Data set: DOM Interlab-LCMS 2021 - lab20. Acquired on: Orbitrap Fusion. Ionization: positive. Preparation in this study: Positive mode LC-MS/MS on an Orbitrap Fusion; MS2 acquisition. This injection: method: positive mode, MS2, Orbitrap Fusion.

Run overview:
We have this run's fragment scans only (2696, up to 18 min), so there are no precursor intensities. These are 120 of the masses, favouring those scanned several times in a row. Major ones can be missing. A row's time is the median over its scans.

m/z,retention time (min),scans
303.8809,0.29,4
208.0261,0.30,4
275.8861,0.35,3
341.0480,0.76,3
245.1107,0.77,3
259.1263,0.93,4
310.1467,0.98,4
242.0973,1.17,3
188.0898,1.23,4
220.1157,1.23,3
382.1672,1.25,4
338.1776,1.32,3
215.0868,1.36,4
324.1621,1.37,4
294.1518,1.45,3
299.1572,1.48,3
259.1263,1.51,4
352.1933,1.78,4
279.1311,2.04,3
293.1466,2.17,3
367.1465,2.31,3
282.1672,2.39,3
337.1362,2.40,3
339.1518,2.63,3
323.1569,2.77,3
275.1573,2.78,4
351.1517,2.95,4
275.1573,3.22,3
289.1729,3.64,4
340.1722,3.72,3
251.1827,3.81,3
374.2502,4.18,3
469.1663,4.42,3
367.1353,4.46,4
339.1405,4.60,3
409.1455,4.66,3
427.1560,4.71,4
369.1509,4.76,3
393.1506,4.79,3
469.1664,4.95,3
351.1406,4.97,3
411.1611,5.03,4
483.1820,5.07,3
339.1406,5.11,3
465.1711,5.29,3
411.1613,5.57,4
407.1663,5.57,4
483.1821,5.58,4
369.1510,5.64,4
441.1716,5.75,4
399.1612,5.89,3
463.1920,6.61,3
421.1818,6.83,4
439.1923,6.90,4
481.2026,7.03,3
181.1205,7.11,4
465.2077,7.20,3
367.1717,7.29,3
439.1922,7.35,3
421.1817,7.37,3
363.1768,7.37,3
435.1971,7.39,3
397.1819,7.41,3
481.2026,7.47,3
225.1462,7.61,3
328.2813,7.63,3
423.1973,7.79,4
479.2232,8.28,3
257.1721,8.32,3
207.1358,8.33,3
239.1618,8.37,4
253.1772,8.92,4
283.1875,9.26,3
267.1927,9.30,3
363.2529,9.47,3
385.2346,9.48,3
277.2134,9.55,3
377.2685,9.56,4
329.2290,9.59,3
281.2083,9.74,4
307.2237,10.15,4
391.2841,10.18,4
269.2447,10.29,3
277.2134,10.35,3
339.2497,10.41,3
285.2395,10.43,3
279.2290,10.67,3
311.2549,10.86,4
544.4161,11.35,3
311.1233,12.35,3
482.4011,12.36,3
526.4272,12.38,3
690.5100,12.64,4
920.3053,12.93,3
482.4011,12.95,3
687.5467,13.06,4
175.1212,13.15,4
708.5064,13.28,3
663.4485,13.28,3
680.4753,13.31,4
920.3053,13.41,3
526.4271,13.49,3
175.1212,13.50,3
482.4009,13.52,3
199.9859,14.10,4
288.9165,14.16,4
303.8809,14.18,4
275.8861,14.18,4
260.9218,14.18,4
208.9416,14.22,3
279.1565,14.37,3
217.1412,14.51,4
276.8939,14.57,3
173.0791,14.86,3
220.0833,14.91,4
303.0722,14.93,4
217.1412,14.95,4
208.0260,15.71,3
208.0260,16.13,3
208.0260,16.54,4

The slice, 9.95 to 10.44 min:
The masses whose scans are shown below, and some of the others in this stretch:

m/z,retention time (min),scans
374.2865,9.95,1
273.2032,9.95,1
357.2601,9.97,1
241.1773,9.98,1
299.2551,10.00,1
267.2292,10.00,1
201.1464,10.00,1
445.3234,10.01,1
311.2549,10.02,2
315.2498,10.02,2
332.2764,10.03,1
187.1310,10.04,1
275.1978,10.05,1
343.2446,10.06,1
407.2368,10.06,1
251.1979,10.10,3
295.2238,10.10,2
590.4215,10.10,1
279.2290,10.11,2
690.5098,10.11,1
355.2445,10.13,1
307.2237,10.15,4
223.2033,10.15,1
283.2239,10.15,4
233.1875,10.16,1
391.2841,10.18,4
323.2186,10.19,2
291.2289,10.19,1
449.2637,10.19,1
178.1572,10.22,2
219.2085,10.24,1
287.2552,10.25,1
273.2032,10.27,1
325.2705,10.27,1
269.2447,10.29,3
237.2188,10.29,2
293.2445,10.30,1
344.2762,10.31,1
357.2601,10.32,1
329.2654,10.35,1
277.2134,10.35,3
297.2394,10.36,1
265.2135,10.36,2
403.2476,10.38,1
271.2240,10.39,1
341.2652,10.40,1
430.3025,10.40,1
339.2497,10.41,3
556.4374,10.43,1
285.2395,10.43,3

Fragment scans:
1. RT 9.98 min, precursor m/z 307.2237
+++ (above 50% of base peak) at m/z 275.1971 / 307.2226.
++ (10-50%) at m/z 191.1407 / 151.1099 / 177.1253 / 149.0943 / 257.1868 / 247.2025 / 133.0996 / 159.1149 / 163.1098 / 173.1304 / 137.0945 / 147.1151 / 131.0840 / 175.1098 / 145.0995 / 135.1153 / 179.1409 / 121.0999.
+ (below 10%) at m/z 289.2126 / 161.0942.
The ion is C19H31O3+. (p = 1.00).
Peaks: 307.2226 C19H31O3+ (precursor); 289.2126 C19H29O2+ loss of H2O; 275.1971 C18H27O2+ loss of CH4O; 257.1868 C18H25O+; 247.2025 C17H27O+ loss of C2H4O2; 191.1407 C13H19O+; 179.1409 C12H19O+; 177.1253 C12H17O+; 175.1098 C12H15O+; 173.1304 C13H17+; 163.1098 C11H15O+; 161.0942 C11H13O+; 159.1149 C12H15+; 151.1099 C10H15O+; 149.0943 C10H13O+; 147.1151 C11H15+; 145.0995 C11H13+; 137.0945 C9H13O+; 135.1153 C10H15+; 133.0996 C10H13+; 131.0840 C10H11+; 121.0999 C9H13+

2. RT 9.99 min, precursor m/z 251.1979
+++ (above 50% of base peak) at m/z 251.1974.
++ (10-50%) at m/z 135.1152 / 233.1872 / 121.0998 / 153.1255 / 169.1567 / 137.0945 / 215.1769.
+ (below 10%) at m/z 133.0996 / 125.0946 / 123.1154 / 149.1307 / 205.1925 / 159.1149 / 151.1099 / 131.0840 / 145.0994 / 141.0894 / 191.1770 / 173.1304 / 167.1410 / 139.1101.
The ion is C16H27O2+. (p = 0.99).
Peaks: 251.1974 C16H27O2+ (precursor); 233.1872 C16H25O+ loss of H2O; 215.1769 C16H23+ loss of 2 H2O; 205.1925 C15H25+ loss of CH2O2; 191.1770 C14H23+ loss of C2H4O2; 173.1304 C13H17+; 169.1567 C11H21O+ loss of C5H6O; 167.1410 C11H19O+ loss of C5H8O; 153.1255 C10H17O+ loss of C6H10O; 151.1099 C10H15O+; 149.1307 C11H17+; 141.0894 C8H13O2+; 139.1101 C9H15O+; 137.0945 C9H13O+; 135.1152 C10H15+; 133.0996 C10H13+; 131.0840 C10H11+; 125.0946 C8H13O+; 123.1154 C9H15+; 121.0998 C9H13+

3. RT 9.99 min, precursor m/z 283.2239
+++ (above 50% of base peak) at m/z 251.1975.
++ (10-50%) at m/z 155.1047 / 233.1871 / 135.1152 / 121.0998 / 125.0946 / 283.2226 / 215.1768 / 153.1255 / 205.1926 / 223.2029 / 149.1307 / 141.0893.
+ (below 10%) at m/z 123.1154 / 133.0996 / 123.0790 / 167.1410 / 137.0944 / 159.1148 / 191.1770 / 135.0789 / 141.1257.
The ion is C17H31O3+. (p = 1.00).
Peaks: 283.2226 C17H31O3+ (precursor); 251.1975 C16H27O2+ loss of CH4O; 233.1871 C16H25O+; 223.2029 C15H27O+ loss of C2H4O2; 215.1768 C16H23+; 205.1926 C15H25+ loss of C2H6O3; 191.1770 C14H23+ loss of C3H8O3; 167.1410 C11H19O+; 155.1047 C9H15O2+; 153.1255 C10H17O+; 149.1307 C11H17+; 141.1257 C9H17O+; 141.0893 C8H13O2+; 137.0944 C9H13O+; 135.1152 C10H15+; 135.0789 C9H11O+; 133.0996 C10H13+; 125.0946 C8H13O+; 123.1154 C9H15+; 123.0790 C8H11O+; 121.0998 C9H13+

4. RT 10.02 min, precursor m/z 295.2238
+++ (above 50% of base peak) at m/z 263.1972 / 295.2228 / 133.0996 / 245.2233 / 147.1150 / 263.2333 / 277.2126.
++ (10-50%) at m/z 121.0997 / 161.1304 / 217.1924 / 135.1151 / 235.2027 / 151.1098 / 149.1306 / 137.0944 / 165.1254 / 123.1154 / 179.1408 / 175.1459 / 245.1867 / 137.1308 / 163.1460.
The ion is C18H31O3+. (p = 1.00).
Peaks: 295.2228 C18H31O3+ (precursor); 277.2126 C18H29O2+ loss of H2O; 263.1972 C17H27O2+ loss of CH4O; 245.1867 C17H25O+; 235.2027 C16H27O+ loss of C2H4O2; 217.1924 C16H25+ loss of C2H6O3; 179.1408 C12H19O+; 175.1459 C13H19+; 165.1254 C11H17O+; 163.1460 C12H19+; 161.1304 C12H17+; 151.1098 C10H15O+; 149.1306 C11H17+; 147.1150 C11H15+; 137.1308 C10H17+; 137.0944 C9H13O+; 135.1151 C10H15+; 133.0996 C10H13+; 123.1154 C9H15+; 121.0997 C9H13+

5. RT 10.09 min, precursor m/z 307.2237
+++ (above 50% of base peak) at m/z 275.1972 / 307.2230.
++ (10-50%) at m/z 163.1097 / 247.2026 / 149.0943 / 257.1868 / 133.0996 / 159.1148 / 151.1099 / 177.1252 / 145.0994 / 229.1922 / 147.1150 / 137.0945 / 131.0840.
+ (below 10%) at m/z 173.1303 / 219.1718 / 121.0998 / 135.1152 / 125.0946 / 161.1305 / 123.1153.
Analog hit: 8-[3-oxo-2-[(E)-pent-2-enyl]cyclopenten-1-yl]octanoic acid | CCC=CCC1=C(CCCCCCCC(=O)O)CCC1=O | [M+H]+ | delta +14.0157 | +CH2. (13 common, 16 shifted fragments) So [M+H]+ of C19H30O3. Treat the relationship as a lead only.
Peaks: 307.2230 C19H31O3+ (precursor); 275.1972 C18H27O2+ loss of CH4O; 257.1868 C18H25O+; 247.2026 C17H27O+ loss of C2H4O2; 219.1718 C15H23O+ loss of C4H8O2; 177.1252 C12H17O+; 173.1303 C13H17+; 163.1097 C11H15O+; 161.1305 C12H17+; 159.1148 C12H15+; 151.1099 C10H15O+; 149.0943 C10H13O+; 147.1150 C11H15+; 145.0994 C11H13+; 137.0945 C9H13O+; 135.1152 C10H15+; 133.0996 C10H13+; 131.0840 C10H11+; 123.1153 C9H15+; 121.0998 C9H13+

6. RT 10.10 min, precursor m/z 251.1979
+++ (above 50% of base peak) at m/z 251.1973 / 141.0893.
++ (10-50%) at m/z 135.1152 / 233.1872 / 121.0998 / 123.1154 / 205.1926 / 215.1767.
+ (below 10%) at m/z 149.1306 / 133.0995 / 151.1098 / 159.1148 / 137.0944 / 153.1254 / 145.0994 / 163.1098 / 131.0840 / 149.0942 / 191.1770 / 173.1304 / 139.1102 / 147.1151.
The ion is C16H27O2+. (p = 1.00).
Peaks: 251.1973 C16H27O2+ (precursor); 233.1872 C16H25O+ loss of H2O; 215.1767 C16H23+ loss of 2 H2O; 205.1926 C15H25+ loss of CH2O2; 191.1770 C14H23+ loss of C2H4O2; 173.1304 C13H17+; 163.1098 C11H15O+ loss of C5H12O; 153.1254 C10H17O+ loss of C6H10O; 151.1098 C10H15O+; 149.1306 C11H17+; 149.0942 C10H13O+; 147.1151 C11H15+; 141.0893 C8H13O2+; 139.1102 C9H15O+; 137.0944 C9H13O+; 135.1152 C10H15+; 133.0995 C10H13+; 131.0840 C10H11+; 123.1154 C9H15+; 121.0998 C9H13+

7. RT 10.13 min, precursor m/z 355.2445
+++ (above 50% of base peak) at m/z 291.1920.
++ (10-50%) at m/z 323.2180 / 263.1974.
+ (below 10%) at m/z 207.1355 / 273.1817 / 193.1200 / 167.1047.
Ion C20H35O5+, likely [M+H]+ of C20H34O5; structure open. (p = 0.90).
Peaks: 323.2180 C19H31O4+ loss of CH4O; 291.1920 C18H27O3+; 273.1817 C18H25O2+; 263.1974 C17H27O2+ loss of C3H8O3; 207.1355 C13H19O2+

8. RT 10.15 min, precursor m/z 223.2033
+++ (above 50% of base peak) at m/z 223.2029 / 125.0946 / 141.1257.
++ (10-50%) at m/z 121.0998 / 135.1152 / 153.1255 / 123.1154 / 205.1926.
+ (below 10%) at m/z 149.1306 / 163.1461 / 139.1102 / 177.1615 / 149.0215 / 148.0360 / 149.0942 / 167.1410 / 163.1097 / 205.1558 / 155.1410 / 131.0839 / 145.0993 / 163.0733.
The ion is C15H27O+. (p = 1.00).
Peaks: 223.2029 C15H27O+ (precursor); 205.1926 C15H25+ loss of H2O; 177.1615 C13H21+ loss of C2H6O; 167.1410 C11H19O+ loss of C4H8; 163.1461 C12H19+ loss of C3H8O; 153.1255 C10H17O+ loss of C5H10; 149.1306 C11H17+ loss of C4H10O; 141.1257 C9H17O+ loss of C6H10; 139.1102 C9H15O+ loss of C6H12; 135.1152 C10H15+ loss of C5H12O; 125.0946 C8H13O+ loss of C7H14; 123.1154 C9H15+; 121.0998 C9H13+

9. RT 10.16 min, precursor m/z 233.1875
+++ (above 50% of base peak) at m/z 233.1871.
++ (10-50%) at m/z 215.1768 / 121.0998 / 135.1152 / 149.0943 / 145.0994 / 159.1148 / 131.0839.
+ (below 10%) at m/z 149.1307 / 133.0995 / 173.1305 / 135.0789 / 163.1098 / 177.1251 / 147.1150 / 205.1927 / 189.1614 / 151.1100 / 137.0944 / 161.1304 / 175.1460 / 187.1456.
The ion is C16H25O+. (p = 1.00).
Peaks: 233.1871 C16H25O+ (precursor); 215.1768 C16H23+ loss of H2O; 205.1927 C15H25+ loss of CO; 189.1614 C14H21+ loss of C2H4O; 187.1456 C14H19+ loss of C2H6O; 177.1251 C12H17O+ loss of C4H8; 175.1460 C13H19+ loss of C3H6O; 173.1305 C13H17+ loss of C3H8O; 163.1098 C11H15O+ loss of C5H10; 161.1304 C12H17+ loss of C4H8O; 159.1148 C12H15+ loss of C4H10O; 151.1100 C10H15O+ loss of C6H10; 149.1307 C11H17+ loss of C5H8O; 149.0943 C10H13O+ loss of C6H12; 147.1150 C11H15+ loss of C5H10O; 145.0994 C11H13+ loss of C5H12O; 137.0944 C9H13O+ loss of C7H12; 135.1152 C10H15+ loss of C6H10O; 135.0789 C9H11O+ loss of C7H14; 133.0995 C10H13+; 131.0839 C10H11+; 121.0998 C9H13+

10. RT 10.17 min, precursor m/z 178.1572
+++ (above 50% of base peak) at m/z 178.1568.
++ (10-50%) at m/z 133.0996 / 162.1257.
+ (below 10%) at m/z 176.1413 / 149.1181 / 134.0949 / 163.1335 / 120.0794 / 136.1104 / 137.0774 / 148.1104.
Ion C12H20N+, likely [M+H]+ of C12H19N; structure open. (p = 0.97). Likely class: Benzene and substituted derivatives.
Peaks: 178.1568 C12H20N+ (precursor); 163.1335 C11H17N+•; 162.1257 C11H16N+ loss of CH4; 149.1181 C10H15N+•; 148.1104 C10H14N+ loss of C2H6; 136.1104 C9H14N+ loss of C3H6; 134.0949 C9H12N+ loss of C3H8; 133.0996 C10H13+ loss of C2H7N; 120.0794 C8H10N+ loss of C4H10
Candidates for C12H19N [M+H]+, with the chance of each: 2,6-Diisopropylaniline, CC(C)c1cccc(C(C)C)c1N (0.30); other (0.70)

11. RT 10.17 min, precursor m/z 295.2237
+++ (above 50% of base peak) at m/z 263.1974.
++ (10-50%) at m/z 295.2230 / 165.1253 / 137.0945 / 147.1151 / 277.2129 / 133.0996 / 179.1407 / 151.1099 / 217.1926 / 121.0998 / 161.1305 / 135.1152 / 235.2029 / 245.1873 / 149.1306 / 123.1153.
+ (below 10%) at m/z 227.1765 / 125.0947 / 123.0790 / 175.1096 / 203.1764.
The ion is C18H31O3+. (p = 1.00).
Peaks: 295.2230 C18H31O3+ (precursor); 277.2129 C18H29O2+ loss of H2O; 263.1974 C17H27O2+ loss of CH4O; 245.1873 C17H25O+; 235.2029 C16H27O+ loss of C2H4O2; 227.1765 C17H23+; 217.1926 C16H25+ loss of C2H6O3; 203.1764 C15H23+ loss of C3H8O3; 179.1407 C12H19O+; 165.1253 C11H17O+; 161.1305 C12H17+; 151.1099 C10H15O+; 149.1306 C11H17+; 147.1151 C11H15+; 137.0945 C9H13O+; 135.1152 C10H15+; 133.0996 C10H13+; 125.0947 C8H13O+; 123.1153 C9H15+; 123.0790 C8H11O+; 121.0998 C9H13+

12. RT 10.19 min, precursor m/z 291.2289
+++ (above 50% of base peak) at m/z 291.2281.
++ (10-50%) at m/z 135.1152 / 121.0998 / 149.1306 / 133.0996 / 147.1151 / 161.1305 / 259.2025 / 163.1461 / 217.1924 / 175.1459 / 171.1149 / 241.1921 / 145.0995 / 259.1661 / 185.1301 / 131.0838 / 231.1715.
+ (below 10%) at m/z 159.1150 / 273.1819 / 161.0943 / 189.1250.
The ion is C19H31O2+. (p = 1.00).
Peaks: 291.2281 C19H31O2+ (precursor); 259.2025 C18H27O+ loss of CH4O; 241.1921 C18H25+; 231.1715 C16H23O+ loss of C3H8O; 217.1924 C16H25+ loss of C3H6O2; 189.1250 C13H17O+; 175.1459 C13H19+; 163.1461 C12H19+; 161.1305 C12H17+; 161.0943 C11H13O+; 159.1150 C12H15+; 149.1306 C11H17+; 147.1151 C11H15+; 145.0995 C11H13+; 135.1152 C10H15+; 133.0996 C10H13+; 131.0838 C10H11+; 121.0998 C9H13+

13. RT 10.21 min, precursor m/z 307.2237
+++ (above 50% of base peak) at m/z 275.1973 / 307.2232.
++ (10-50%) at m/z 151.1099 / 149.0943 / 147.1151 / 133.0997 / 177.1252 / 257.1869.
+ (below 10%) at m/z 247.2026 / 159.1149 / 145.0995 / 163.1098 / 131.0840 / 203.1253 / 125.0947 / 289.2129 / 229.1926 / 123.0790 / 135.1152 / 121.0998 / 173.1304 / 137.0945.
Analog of 8-[3-oxo-2-[(E)-pent-2-enyl]cyclopenten-1-yl]octanoic acid (CCC=CCC1=C(CCCCCCCC(=O)O)CCC1=O); mass difference +14.0157, +CH2. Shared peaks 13, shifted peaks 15. So [M+H]+ of C19H30O3. The formula is firmer than the structure.
Peaks: 307.2232 C19H31O3+ (precursor); 289.2129 C19H29O2+ loss of H2O; 275.1973 C18H27O2+ loss of CH4O; 257.1869 C18H25O+; 247.2026 C17H27O+ loss of C2H4O2; 177.1252 C12H17O+; 173.1304 C13H17+; 163.1098 C11H15O+; 159.1149 C12H15+; 151.1099 C10H15O+; 149.0943 C10H13O+; 147.1151 C11H15+; 145.0995 C11H13+; 137.0945 C9H13O+; 135.1152 C10H15+; 133.0997 C10H13+; 131.0840 C10H11+; 123.0790 C8H11O+; 121.0998 C9H13+

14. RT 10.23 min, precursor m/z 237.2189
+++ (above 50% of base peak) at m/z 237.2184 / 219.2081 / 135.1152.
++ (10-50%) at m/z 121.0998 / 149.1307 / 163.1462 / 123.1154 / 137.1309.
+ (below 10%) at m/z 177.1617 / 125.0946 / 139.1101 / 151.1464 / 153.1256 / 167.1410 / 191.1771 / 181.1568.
The ion is C16H29O+. (p = 1.00).
Peaks: 237.2184 C16H29O+ (precursor); 219.2081 C16H27+ loss of H2O; 177.1617 C13H21+ loss of C3H8O; 163.1462 C12H19+ loss of C4H10O; 153.1256 C10H17O+ loss of C6H12; 151.1464 C11H19+ loss of C5H10O; 149.1307 C11H17+ loss of C5H12O; 139.1101 C9H15O+ loss of C7H14; 137.1309 C10H17+; 135.1152 C10H15+; 125.0946 C8H13O+; 123.1154 C9H15+; 121.0998 C9H13+

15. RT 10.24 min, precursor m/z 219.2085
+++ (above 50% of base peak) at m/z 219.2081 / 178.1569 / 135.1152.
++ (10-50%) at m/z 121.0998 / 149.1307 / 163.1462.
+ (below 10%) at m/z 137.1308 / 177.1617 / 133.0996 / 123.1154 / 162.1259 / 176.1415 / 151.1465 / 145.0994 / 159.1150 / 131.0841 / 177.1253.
The ion is C16H27+. (p = 0.98).
Peaks: 219.2081 C16H27+ (precursor); 177.1617 C13H21+ loss of C3H6; 163.1462 C12H19+ loss of C4H8; 149.1307 C11H17+ loss of C5H10; 137.1308 C10H17+ loss of C6H10; 135.1152 C10H15+ loss of C6H12; 133.0996 C10H13+ loss of C6H14; 123.1154 C9H15+ loss of C7H12; 121.0998 C9H13+ loss of C7H14

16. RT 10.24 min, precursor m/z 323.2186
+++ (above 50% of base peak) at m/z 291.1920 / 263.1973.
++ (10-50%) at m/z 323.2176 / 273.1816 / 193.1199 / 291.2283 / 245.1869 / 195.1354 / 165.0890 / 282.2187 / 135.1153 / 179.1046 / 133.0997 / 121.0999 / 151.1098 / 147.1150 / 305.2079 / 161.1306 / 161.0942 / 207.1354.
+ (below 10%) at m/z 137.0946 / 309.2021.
The ion is C19H31O4+. (p = 0.99).
Peaks: 323.2176 C19H31O4+ (precursor); 309.2021 C18H29O4+ loss of CH2; 305.2079 C19H29O3+ loss of H2O; 291.1920 C18H27O3+ loss of CH4O; 273.1816 C18H25O2+; 263.1973 C17H27O2+ loss of C2H4O2; 245.1869 C17H25O+ loss of C2H6O3; 207.1354 C13H19O2+; 195.1354 C12H19O2+; 193.1199 C12H17O2+; 179.1046 C11H15O2+; 165.0890 C10H13O2+; 161.1306 C12H17+; 161.0942 C11H13O+; 151.1098 C10H15O+; 147.1150 C11H15+; 137.0946 C9H13O+; 135.1153 C10H15+; 133.0997 C10H13+; 121.0999 C9H13+

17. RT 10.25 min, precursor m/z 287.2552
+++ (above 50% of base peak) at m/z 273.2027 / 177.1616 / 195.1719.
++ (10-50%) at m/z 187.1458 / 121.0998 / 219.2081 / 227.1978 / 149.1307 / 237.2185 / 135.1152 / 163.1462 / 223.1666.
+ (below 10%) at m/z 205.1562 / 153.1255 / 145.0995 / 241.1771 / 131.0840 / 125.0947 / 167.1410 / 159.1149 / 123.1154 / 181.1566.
Ion C17H35O3+, likely [M+H]+ of C17H34O3; structure open. Much of the strong signal is not assigned to this ion.

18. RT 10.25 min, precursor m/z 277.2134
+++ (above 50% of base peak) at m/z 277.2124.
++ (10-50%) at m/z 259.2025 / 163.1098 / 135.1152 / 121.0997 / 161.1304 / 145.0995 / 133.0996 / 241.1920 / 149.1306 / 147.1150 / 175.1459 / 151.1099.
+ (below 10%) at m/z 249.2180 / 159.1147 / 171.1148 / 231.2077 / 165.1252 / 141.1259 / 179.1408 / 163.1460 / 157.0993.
The ion is C18H29O2+. (p = 1.00).
Peaks: 277.2124 C18H29O2+ (precursor); 259.2025 C18H27O+ loss of H2O; 249.2180 C17H29O+ loss of CO; 241.1920 C18H25+ loss of 2 H2O; 231.2077 C17H27+ loss of CH2O2; 179.1408 C12H19O+ loss of C6H10O; 175.1459 C13H19+; 165.1252 C11H17O+; 163.1460 C12H19+; 163.1098 C11H15O+; 161.1304 C12H17+; 159.1147 C12H15+; 151.1099 C10H15O+; 149.1306 C11H17+; 147.1150 C11H15+; 145.0995 C11H13+; 141.1259 C9H17O+; 135.1152 C10H15+; 133.0996 C10H13+; 121.0997 C9H13+

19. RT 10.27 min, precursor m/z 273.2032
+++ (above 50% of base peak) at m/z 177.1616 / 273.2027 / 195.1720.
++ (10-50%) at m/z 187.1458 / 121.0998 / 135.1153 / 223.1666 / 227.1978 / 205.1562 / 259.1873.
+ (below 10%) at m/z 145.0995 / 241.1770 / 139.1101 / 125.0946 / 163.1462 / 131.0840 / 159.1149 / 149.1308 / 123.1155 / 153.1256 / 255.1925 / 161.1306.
The ion is C15H29O4+. (p = 1.00). Likely class: Fatty Acyls.
Peaks: 273.2027 C15H29O4+ (precursor); 259.1873 C14H27O4+ loss of CH2; 241.1770 C14H25O3+ loss of CH4O; 227.1978 C14H27O2+ loss of CH2O2; 223.1666 C14H23O2+; 205.1562 C14H21O+; 195.1720 C13H23O+ loss of C2H6O3; 187.1458 C14H19+; 177.1616 C13H21+; 163.1462 C12H19+; 159.1149 C12H15+; 149.1308 C11H17+; 145.0995 C11H13+; 139.1101 C9H15O+; 135.1153 C10H15+; 131.0840 C10H11+; 125.0946 C8H13O+; 121.0998 C9H13+

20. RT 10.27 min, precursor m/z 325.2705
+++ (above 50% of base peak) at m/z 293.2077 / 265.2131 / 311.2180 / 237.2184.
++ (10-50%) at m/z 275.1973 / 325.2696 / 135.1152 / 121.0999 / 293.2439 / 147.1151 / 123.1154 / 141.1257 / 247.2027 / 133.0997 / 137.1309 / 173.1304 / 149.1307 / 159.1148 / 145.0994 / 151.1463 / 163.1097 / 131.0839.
Tentative composition C20H37O3+. (p = 0.52).
Peaks: 325.2696 C20H37O3+ (precursor); 293.2439 C19H33O2+ loss of CH4O; 265.2131 C17H29O2+ loss of C3H8O; 247.2027 C17H27O+; 237.2184 C16H29O+ loss of C4H8O2; 173.1304 C13H17+; 163.1097 C11H15O+; 159.1148 C12H15+; 151.1463 C11H19+; 149.1307 C11H17+; 147.1151 C11H15+; 145.0994 C11H13+; 141.1257 C9H17O+; 137.1309 C10H17+; 135.1152 C10H15+; 133.0997 C10H13+; 131.0839 C10H11+; 123.1154 C9H15+; 121.0999 C9H13+

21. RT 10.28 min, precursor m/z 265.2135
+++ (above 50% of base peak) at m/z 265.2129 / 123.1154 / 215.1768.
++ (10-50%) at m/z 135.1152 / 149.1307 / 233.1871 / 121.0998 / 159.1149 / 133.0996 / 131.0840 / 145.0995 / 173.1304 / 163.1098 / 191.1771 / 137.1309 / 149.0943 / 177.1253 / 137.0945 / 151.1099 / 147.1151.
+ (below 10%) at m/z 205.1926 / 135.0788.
The ion is C17H29O2+. (p = 0.99).
Peaks: 265.2129 C17H29O2+ (precursor); 233.1871 C16H25O+ loss of CH4O; 215.1768 C16H23+; 205.1926 C15H25+ loss of C2H4O2; 191.1771 C14H23+ loss of C3H6O2; 177.1253 C12H17O+ loss of C5H12O; 163.1098 C11H15O+; 151.1099 C10H15O+; 149.1307 C11H17+; 149.0943 C10H13O+; 147.1151 C11H15+; 145.0995 C11H13+; 137.1309 C10H17+; 137.0945 C9H13O+; 135.1152 C10H15+; 135.0788 C9H11O+; 133.0996 C10H13+; 131.0840 C10H11+; 123.1154 C9H15+; 121.0998 C9H13+

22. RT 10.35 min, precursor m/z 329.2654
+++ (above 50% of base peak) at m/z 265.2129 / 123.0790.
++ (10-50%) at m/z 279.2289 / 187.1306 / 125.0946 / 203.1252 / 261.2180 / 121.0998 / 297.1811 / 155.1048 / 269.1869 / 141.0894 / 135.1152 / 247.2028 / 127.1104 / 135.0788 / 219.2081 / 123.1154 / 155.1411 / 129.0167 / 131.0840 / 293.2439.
Ion C19H37O4+, likely [M+H]+ of C19H36O4; structure open. (p = 0.86).
Peaks: 293.2439 C19H33O2+ loss of 2 H2O; 279.2289 C18H31O2+; 265.2129 C17H29O2+; 261.2180 C18H29O+; 247.2028 C17H27O+; 219.2081 C16H27+; 203.1252 C10H19O4+; 187.1306 C10H19O3+; 155.1411 C10H19O+; 155.1048 C9H15O2+; 141.0894 C8H13O2+; 135.1152 C10H15+; 135.0788 C9H11O+; 131.0840 C10H11+; 127.1104 C8H15O+; 125.0946 C8H13O+; 123.1154 C9H15+; 123.0790 C8H11O+; 121.0998 C9H13+

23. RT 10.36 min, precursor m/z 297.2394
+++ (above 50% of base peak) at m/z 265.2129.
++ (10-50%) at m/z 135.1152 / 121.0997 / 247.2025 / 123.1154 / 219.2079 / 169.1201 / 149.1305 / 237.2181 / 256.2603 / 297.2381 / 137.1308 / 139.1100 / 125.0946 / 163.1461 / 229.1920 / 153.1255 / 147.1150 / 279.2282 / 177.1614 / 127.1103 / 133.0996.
The ion is C18H33O3+. (p = 1.00).
Peaks: 297.2381 C18H33O3+ (precursor); 279.2282 C18H31O2+ loss of H2O; 265.2129 C17H29O2+ loss of CH4O; 247.2025 C17H27O+; 237.2181 C16H29O+ loss of C2H4O2; 229.1920 C17H25+; 219.2079 C16H27+ loss of C2H6O3; 177.1614 C13H21+; 169.1201 C10H17O2+; 163.1461 C12H19+; 153.1255 C10H17O+; 149.1305 C11H17+; 147.1150 C11H15+; 139.1100 C9H15O+; 137.1308 C10H17+; 135.1152 C10H15+; 133.0996 C10H13+; 127.1103 C8H15O+; 125.0946 C8H13O+; 123.1154 C9H15+; 121.0997 C9H13+

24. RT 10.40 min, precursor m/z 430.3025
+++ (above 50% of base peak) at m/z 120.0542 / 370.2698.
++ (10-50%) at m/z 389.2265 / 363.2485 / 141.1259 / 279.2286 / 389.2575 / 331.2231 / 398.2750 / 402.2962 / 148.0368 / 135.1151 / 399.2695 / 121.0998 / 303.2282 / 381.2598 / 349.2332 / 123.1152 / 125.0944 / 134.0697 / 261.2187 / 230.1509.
Precursor loses CH4O to 398.2750. Fragments with one fitting formula: 141.1259 C9H17O+, 135.1151 C10H15+, 134.0697 C7H8N3+, 125.0944 C8H13O+, 123.1152 C9H15+, 121.0998 C9H13+, 120.0542 C6H6N3+.

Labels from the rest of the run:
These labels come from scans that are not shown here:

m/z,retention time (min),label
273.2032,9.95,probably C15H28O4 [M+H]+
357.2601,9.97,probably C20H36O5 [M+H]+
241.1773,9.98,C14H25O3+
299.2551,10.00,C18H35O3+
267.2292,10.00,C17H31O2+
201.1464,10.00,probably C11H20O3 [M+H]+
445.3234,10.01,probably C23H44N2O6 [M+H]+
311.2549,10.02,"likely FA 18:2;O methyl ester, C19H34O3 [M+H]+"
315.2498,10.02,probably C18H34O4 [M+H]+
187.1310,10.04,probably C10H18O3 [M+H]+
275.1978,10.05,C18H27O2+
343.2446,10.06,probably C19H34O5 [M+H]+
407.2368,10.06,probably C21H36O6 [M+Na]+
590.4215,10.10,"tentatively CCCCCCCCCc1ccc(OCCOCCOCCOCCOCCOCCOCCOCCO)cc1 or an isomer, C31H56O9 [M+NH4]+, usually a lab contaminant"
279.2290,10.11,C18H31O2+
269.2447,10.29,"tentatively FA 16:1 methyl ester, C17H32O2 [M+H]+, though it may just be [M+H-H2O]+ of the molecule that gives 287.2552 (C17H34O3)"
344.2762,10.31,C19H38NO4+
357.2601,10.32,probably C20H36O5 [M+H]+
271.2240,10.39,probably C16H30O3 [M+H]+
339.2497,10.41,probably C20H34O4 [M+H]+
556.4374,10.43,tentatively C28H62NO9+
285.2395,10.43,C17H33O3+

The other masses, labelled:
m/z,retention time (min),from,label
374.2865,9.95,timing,probably [M+NH4]+ of the molecule that gives 357.2601 (C20H36O5)
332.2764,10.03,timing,probably [M+NH4]+ of the molecule that gives 315.2498 (C18H34O4)
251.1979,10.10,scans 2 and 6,C16H27O2+
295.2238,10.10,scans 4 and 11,C18H31O3+
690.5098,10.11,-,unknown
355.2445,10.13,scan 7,probably C20H34O5 [M+H]+
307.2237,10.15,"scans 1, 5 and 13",probably C19H30O3 [M+H]+
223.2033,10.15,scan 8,C15H27O+
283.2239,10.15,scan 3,C17H31O3+
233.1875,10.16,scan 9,C16H25O+
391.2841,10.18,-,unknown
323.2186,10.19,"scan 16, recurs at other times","C19H31O4+ (perhaps background, or a peak's tail)"
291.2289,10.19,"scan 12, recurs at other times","C19H31O2+ (perhaps background, or a peak's tail)"
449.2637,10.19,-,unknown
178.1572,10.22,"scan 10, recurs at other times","probably C12H19N [M+H]+ (perhaps background, or a peak's tail)"
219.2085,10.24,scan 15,C16H27+
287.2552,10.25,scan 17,probably C17H34O3 [M+H]+ (the spectrum may be mixed)
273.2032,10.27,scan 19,C15H29O4+
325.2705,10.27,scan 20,tentatively C20H37O3+
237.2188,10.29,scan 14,C16H29O+
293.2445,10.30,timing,probably [M+H-2H2O]+ of the molecule that gives 329.2654 (C19H36O4)
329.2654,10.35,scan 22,probably C19H36O4 [M+H]+
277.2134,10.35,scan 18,C18H29O2+
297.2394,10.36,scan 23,C18H33O3+
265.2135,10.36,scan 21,C17H29O2+
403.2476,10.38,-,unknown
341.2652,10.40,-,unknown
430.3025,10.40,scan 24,unknown

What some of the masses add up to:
- At 9.97 min, 2 masses probably come from one molecule, C20H36O5: 357.2601 [M+H]+ and 374.2865 [M+NH4]+.
- At 10.02 min, 2 masses probably come from one molecule, C18H34O4: 315.2498 [M+H]+ and 332.2764 [M+NH4]+.
- At 10.35 min, 2 masses probably come from one molecule, C19H36O4: 329.2654 [M+H]+ and 293.2445 [M+H-2H2O]+.